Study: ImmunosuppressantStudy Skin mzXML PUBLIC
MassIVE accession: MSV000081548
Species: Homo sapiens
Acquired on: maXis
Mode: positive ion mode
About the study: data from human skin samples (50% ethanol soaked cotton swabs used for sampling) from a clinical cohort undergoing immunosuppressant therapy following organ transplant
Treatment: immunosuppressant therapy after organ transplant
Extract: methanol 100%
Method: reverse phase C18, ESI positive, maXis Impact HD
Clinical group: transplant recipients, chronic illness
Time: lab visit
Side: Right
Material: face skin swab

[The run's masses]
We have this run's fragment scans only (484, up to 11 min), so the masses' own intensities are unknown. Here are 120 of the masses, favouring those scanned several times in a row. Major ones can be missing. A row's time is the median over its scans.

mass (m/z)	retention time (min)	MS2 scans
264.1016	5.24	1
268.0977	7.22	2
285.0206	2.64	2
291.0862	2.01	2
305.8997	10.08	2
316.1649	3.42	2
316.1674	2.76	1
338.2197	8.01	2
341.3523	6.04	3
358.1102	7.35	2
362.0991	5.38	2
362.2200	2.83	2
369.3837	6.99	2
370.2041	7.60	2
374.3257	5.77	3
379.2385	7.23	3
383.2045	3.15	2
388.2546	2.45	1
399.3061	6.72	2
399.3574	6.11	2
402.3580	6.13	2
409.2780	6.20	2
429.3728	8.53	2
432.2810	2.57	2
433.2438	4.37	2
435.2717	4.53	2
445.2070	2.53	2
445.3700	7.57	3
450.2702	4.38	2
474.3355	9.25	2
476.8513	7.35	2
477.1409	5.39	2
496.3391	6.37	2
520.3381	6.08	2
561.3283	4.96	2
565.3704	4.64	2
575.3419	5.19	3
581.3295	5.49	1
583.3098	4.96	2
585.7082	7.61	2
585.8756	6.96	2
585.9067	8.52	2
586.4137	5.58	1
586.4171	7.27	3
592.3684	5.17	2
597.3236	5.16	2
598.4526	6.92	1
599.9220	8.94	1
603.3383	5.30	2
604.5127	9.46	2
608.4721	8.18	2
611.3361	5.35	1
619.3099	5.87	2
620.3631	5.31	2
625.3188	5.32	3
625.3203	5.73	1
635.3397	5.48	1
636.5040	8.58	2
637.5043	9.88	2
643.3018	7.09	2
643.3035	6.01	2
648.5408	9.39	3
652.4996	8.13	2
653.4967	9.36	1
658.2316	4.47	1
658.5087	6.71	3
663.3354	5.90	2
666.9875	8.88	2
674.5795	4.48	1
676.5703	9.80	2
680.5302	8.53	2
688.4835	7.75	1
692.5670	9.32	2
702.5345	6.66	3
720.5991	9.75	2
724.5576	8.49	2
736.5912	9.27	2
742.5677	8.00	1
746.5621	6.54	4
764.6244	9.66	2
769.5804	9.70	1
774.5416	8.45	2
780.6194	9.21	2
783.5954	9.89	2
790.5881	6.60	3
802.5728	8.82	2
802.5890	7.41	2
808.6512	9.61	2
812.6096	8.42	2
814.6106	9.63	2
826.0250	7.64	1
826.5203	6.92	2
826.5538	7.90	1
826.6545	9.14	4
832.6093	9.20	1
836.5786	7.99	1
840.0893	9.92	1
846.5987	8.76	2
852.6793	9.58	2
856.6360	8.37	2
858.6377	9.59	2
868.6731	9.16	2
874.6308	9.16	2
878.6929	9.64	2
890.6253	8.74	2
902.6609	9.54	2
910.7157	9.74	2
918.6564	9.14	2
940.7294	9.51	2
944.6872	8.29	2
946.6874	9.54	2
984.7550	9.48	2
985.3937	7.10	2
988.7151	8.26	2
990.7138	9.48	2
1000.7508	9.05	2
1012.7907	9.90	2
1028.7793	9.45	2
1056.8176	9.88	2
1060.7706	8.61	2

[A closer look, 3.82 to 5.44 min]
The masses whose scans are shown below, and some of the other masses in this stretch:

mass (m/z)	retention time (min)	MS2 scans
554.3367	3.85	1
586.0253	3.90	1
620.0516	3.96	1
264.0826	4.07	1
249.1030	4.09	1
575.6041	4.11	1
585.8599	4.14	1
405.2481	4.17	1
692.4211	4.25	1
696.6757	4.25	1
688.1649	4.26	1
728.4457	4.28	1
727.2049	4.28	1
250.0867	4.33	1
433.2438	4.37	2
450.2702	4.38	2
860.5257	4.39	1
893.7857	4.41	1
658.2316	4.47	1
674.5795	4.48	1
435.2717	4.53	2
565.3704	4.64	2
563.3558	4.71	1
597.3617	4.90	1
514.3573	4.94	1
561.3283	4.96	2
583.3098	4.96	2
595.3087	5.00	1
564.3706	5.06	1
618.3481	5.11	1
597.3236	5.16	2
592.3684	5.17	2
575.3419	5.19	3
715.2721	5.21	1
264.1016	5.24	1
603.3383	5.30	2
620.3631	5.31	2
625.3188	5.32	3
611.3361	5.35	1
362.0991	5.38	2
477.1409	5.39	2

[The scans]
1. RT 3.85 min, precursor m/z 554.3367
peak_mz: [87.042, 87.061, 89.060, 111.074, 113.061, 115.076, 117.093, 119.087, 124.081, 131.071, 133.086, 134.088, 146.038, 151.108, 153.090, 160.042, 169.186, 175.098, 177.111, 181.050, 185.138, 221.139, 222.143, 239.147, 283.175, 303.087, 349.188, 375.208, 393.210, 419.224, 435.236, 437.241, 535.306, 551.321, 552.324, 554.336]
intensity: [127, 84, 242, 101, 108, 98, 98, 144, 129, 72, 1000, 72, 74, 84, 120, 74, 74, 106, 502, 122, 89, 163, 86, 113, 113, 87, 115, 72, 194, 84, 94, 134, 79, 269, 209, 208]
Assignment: Small ions: 131.071 C6H11O3+, 115.076 C6H11O2+, 113.061 C6H9O2+, 89.060 C4H9O2+. Often a marker: 89.060 (polyethylene glycol unit); isomers are possible.

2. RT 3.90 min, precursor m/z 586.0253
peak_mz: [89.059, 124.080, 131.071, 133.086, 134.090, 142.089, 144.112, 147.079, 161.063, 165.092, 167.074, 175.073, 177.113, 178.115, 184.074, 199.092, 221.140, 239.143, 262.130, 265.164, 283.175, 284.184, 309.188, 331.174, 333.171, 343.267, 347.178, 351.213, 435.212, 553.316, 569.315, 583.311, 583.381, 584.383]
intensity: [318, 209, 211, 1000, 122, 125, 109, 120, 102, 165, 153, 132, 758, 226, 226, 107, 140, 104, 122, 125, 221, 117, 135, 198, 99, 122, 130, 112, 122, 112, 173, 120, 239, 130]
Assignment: Small ions: 165.092 C10H13O2+, 131.071 C6H11O3+, 89.059 C4H9O2+. Often a marker: 89.059 (polyethylene glycol unit); isomers are possible.

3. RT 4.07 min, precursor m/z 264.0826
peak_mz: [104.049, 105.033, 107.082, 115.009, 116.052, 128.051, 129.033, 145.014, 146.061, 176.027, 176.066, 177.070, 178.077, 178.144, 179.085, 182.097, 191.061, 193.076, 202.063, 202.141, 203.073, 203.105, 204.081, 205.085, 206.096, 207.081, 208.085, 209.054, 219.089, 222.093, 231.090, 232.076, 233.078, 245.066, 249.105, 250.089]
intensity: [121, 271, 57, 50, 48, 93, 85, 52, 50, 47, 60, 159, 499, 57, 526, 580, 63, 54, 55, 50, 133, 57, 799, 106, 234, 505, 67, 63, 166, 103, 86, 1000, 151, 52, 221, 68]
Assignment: Small ions: 145.014 C5H5O5+, 104.049 C7H6N+.

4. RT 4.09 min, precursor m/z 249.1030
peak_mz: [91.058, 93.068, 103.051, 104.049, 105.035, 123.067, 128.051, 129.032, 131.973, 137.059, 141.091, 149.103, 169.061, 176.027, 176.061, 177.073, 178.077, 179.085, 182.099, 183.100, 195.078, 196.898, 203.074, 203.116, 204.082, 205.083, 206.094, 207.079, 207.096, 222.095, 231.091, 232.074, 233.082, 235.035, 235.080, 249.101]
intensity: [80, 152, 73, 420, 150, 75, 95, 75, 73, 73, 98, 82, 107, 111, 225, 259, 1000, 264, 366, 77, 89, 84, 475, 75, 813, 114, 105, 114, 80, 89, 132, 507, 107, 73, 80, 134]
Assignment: Mass differences fit CH3NO to 204.082. Small ions: 104.049 C7H6N+.

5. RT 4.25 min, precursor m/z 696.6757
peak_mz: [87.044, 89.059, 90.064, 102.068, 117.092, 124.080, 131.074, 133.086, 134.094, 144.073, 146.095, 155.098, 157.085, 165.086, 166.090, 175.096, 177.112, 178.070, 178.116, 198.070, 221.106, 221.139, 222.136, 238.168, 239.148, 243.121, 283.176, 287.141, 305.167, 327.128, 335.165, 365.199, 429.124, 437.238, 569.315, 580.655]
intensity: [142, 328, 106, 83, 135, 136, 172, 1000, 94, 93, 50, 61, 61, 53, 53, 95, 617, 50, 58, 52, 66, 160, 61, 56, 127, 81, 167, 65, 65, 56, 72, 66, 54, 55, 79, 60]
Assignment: Small ions: 133.086 C6H13O3+, 117.092 C6H13O2+, 89.059 C4H9O2+, 87.044 C4H7O2+. Often a marker: 133.086 (polyethylene glycol unit), 89.059 (polyethylene glycol unit); isomers are possible.

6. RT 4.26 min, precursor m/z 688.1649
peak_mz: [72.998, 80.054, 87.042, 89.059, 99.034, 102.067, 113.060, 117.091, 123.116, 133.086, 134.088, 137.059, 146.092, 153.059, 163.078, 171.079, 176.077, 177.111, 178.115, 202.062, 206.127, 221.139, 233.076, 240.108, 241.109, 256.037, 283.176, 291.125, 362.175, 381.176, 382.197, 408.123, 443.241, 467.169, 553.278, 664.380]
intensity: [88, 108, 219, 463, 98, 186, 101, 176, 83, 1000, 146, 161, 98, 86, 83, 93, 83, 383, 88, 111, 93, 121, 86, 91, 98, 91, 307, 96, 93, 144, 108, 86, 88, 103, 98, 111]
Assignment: Small ions: 146.092 C5H12N3O2+, 113.060 C6H9O2+, 89.059 C4H9O2+. Often a marker: 89.059 (polyethylene glycol unit); isomers are possible.

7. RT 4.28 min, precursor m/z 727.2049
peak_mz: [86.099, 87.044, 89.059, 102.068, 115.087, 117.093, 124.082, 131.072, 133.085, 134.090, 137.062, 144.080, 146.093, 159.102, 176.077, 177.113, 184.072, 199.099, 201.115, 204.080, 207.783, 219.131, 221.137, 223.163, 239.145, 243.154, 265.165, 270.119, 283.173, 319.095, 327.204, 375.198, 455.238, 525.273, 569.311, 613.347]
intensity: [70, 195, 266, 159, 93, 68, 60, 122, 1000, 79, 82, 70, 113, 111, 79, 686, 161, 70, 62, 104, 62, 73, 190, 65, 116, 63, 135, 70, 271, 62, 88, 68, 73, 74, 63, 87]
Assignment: Small ions: 159.102 C8H15O3+, 115.087 C5H11N2O+, 89.059 C4H9O2+, 87.044 C4H7O2+. Often a marker: 89.059 (polyethylene glycol unit); isomers are possible.

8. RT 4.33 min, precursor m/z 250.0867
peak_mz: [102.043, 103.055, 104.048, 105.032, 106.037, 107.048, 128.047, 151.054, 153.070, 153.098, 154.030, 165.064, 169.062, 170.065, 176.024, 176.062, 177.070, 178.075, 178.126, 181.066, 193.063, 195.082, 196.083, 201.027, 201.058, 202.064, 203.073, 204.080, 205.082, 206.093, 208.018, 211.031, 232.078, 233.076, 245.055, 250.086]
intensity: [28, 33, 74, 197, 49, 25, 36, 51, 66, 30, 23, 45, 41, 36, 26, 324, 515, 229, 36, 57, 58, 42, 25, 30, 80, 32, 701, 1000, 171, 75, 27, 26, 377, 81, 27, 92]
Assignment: Likely 2-Cyano-3,3-diphenylacrylic acid, N#CC(C(=O)O)=C(c1ccccc1)c1ccccc1 (C16H11NO2, [M+H]+). Likely class: Benzene and substituted derivatives.
Annotated peaks: 151.054 C12H7+ (loss of C4H5NO2) | 153.070 C12H9+ (loss of C4H3NO2) | 176.062 C14H8+• | 177.070 C14H9+ (loss of C2H3NO2) | 181.066 C13H9O+ (loss of C3H3NO) | 203.073 C15H9N+• | 204.080 C15H10N+ (loss of CH2O2) | 250.086 C16H12NO2+ (precursor)
Ranked candidates for C16H11NO2 [M+H]+: 89% 2-Cyano-3,3-diphenylacrylic acid, N#CC(C(=O)O)=C(c1ccccc1)c1ccccc1 | 11% something else

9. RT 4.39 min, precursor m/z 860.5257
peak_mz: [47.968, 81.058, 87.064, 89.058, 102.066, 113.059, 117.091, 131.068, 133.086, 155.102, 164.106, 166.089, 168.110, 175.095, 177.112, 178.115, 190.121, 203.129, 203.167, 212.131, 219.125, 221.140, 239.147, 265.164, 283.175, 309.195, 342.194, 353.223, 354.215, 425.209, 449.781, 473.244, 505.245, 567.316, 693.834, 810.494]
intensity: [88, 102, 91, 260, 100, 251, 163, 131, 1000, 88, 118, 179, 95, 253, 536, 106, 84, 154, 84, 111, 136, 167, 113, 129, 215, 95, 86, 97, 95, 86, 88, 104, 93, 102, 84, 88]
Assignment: Small ions: 102.066 C3H8N3O+.

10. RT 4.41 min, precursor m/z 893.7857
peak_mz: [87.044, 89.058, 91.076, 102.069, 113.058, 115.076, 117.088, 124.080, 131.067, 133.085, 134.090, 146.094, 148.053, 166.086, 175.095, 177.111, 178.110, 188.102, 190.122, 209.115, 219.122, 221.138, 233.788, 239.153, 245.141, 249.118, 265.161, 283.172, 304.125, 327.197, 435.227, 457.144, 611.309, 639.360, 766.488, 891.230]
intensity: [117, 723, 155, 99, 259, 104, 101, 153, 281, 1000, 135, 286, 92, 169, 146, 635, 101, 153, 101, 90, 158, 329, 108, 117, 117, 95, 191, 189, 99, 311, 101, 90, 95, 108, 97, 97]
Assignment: Small ions: 115.076 C6H11O2+, 91.076 C4H11O2+, 87.044 C4H7O2+.

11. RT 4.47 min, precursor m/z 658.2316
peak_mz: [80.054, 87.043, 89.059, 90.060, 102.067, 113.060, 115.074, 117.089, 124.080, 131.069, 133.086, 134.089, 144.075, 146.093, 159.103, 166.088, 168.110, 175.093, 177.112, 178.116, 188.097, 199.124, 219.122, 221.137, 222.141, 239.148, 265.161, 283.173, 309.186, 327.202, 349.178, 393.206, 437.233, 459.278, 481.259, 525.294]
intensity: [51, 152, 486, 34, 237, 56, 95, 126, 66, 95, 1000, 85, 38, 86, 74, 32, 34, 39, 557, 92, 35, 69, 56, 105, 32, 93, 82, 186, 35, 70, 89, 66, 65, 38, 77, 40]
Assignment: Small ions: 159.103 C8H15O3+, 113.060 C6H9O2+, 89.059 C4H9O2+, 87.043 C4H7O2+. Often a marker: 89.059 (polyethylene glycol unit); isomers are possible.

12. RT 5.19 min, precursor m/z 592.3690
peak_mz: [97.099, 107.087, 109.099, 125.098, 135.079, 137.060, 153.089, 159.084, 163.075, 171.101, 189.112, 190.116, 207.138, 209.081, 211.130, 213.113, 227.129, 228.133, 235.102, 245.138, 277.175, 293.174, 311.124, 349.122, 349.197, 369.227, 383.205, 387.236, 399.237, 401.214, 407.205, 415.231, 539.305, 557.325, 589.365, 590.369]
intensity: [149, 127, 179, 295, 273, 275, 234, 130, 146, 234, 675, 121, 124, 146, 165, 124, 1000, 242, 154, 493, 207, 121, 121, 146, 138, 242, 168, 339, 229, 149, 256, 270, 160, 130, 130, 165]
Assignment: Likely formula C29H50O11 ([M+NH4]+, ion C29H54NO11+). This scan alone may not settle the call.
Annotated peaks: 137.060 C8H9O2+ | 163.075 C10H11O2+ | 171.101 C9H15O3+ | 189.112 C9H17O4+ | 207.138 C13H19O2+ | 209.081 C11H13O4+ | 213.113 C11H17O4+ | 227.129 C12H19O4+ | 245.138 C12H21O5+ | 293.174 C17H25O4+ | 369.227 C20H33O6+ | 387.236 C20H35O7+ | 399.237 C21H35O7+ (loss of C8H19NO4) | 415.231 C21H35O8+ (loss of C8H19NO3)

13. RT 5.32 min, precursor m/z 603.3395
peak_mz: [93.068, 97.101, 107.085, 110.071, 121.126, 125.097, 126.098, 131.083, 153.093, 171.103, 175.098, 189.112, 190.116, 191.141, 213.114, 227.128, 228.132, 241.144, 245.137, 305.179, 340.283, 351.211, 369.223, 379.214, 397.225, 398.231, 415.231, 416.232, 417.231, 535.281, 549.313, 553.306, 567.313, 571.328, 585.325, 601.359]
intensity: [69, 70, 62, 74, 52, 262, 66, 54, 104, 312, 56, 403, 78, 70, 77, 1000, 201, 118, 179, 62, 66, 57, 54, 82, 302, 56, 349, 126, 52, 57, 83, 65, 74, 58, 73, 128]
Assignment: Best ion formula, uncertain: C30H51O12+.
Annotated peaks: 97.101 C7H13+ | 107.085 C8H11+ | 125.097 C8H13O+ | 189.112 C9H17O4+ | 227.128 C12H19O4+ | 241.144 C13H21O4+ | 245.137 C12H21O5+ | 379.214 C21H31O6+ | 397.225 C21H33O7+ | 415.231 C21H35O8+ (loss of C9H16O4) | 567.313 C30H47O10+ (loss of 2 H2O) | 585.325 C30H49O11+ (loss of H2O)

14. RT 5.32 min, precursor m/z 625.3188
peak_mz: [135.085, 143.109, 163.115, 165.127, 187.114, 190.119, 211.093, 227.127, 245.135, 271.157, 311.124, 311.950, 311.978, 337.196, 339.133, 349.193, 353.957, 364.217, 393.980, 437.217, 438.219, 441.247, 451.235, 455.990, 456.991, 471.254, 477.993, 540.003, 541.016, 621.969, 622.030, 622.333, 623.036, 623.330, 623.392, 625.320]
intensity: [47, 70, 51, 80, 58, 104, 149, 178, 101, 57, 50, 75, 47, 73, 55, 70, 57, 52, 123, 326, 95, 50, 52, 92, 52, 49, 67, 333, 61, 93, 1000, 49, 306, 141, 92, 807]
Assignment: Best ion formula, uncertain: C30H50NaO12+. This scan alone may not settle the call. Much of the strong signal is not assigned to this ion.

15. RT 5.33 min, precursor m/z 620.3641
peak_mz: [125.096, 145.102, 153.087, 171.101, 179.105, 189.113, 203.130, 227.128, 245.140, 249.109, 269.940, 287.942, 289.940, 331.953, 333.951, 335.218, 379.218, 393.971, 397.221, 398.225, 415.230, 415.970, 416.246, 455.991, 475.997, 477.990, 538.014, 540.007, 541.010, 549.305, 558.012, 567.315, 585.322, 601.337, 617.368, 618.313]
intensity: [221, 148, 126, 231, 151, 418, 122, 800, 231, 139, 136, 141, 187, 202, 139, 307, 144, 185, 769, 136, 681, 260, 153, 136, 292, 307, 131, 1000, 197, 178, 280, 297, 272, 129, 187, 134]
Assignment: Ion formula C30H54NO12+; adduct and structure open.

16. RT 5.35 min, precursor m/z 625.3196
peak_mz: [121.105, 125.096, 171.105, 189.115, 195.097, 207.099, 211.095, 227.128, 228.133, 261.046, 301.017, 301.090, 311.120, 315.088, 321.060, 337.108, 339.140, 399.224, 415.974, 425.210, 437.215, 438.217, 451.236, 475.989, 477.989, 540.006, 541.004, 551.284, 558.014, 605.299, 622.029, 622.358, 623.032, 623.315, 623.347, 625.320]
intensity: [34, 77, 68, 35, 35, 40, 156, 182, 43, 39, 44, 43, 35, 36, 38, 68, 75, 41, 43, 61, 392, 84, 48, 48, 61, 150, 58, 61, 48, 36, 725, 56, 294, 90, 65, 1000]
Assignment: Ion formula C30H50NaO12+; adduct and structure open.

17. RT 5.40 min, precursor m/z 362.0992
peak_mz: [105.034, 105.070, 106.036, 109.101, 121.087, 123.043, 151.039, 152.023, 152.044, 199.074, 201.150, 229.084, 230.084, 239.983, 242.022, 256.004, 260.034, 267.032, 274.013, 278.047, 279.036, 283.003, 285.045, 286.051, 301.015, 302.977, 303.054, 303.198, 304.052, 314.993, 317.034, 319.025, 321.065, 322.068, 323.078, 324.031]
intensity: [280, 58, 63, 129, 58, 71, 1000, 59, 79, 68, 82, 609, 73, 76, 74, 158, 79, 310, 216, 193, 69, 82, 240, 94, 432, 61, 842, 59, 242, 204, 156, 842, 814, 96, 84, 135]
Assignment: Small ions: 121.087 C5H13O3+, 109.101 C8H13+, 105.070 C8H9+.

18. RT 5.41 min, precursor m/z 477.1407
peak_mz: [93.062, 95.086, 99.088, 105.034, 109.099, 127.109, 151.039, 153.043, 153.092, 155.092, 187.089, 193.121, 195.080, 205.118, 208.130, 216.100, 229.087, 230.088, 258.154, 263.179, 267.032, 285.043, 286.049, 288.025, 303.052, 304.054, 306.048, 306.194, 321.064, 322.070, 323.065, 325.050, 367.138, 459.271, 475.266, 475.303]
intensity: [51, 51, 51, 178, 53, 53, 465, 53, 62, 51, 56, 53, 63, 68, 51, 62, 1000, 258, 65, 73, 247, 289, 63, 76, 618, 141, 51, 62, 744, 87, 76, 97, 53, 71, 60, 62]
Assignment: Small ions: 155.092 C6H11N4O+, 95.086 C7H11+.

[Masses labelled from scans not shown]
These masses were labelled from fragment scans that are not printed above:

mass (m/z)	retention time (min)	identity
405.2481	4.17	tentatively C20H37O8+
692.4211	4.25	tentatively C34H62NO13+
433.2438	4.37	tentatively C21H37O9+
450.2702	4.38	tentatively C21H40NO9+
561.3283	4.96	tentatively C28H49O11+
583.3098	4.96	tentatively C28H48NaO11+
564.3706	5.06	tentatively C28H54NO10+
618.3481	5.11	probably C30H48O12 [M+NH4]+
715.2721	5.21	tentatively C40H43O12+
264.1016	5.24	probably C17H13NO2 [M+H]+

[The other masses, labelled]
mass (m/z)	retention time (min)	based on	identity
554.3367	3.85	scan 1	unknown
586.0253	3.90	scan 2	unknown
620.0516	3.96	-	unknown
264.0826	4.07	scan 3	unknown
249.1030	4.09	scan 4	unknown
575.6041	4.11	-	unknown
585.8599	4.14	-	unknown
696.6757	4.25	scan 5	unknown
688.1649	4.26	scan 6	unknown
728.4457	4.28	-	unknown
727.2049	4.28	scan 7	unknown
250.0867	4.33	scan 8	likely 2-Cyano-3,3-diphenylacrylic acid, C16H11NO2 [M+H]+
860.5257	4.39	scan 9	unknown
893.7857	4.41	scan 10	unknown
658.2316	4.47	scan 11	unknown
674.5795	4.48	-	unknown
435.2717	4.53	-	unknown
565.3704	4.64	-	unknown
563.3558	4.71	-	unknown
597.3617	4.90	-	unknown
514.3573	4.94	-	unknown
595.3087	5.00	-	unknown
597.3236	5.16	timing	probably [M+Na]+ of the molecule that gives 592.3684 (C29H50O11)
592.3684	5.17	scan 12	probably C29H50O11 [M+NH4]+
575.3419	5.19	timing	probably [M+H]+ of the molecule that gives 592.3684 (C29H50O11)
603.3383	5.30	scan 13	tentatively C30H51O12+
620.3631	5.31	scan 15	probably C30H54NO12+
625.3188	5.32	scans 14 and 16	tentatively C30H50NaO12+ (the spectrum may be mixed)
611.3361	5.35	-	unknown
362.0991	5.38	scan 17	unknown
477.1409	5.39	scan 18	unknown

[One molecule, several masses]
- At 5.17 min, 3 masses probably come from one molecule, C29H50O11: 592.3684 [M+NH4]+, 575.3419 [M+H]+ and 597.3236 [M+Na]+.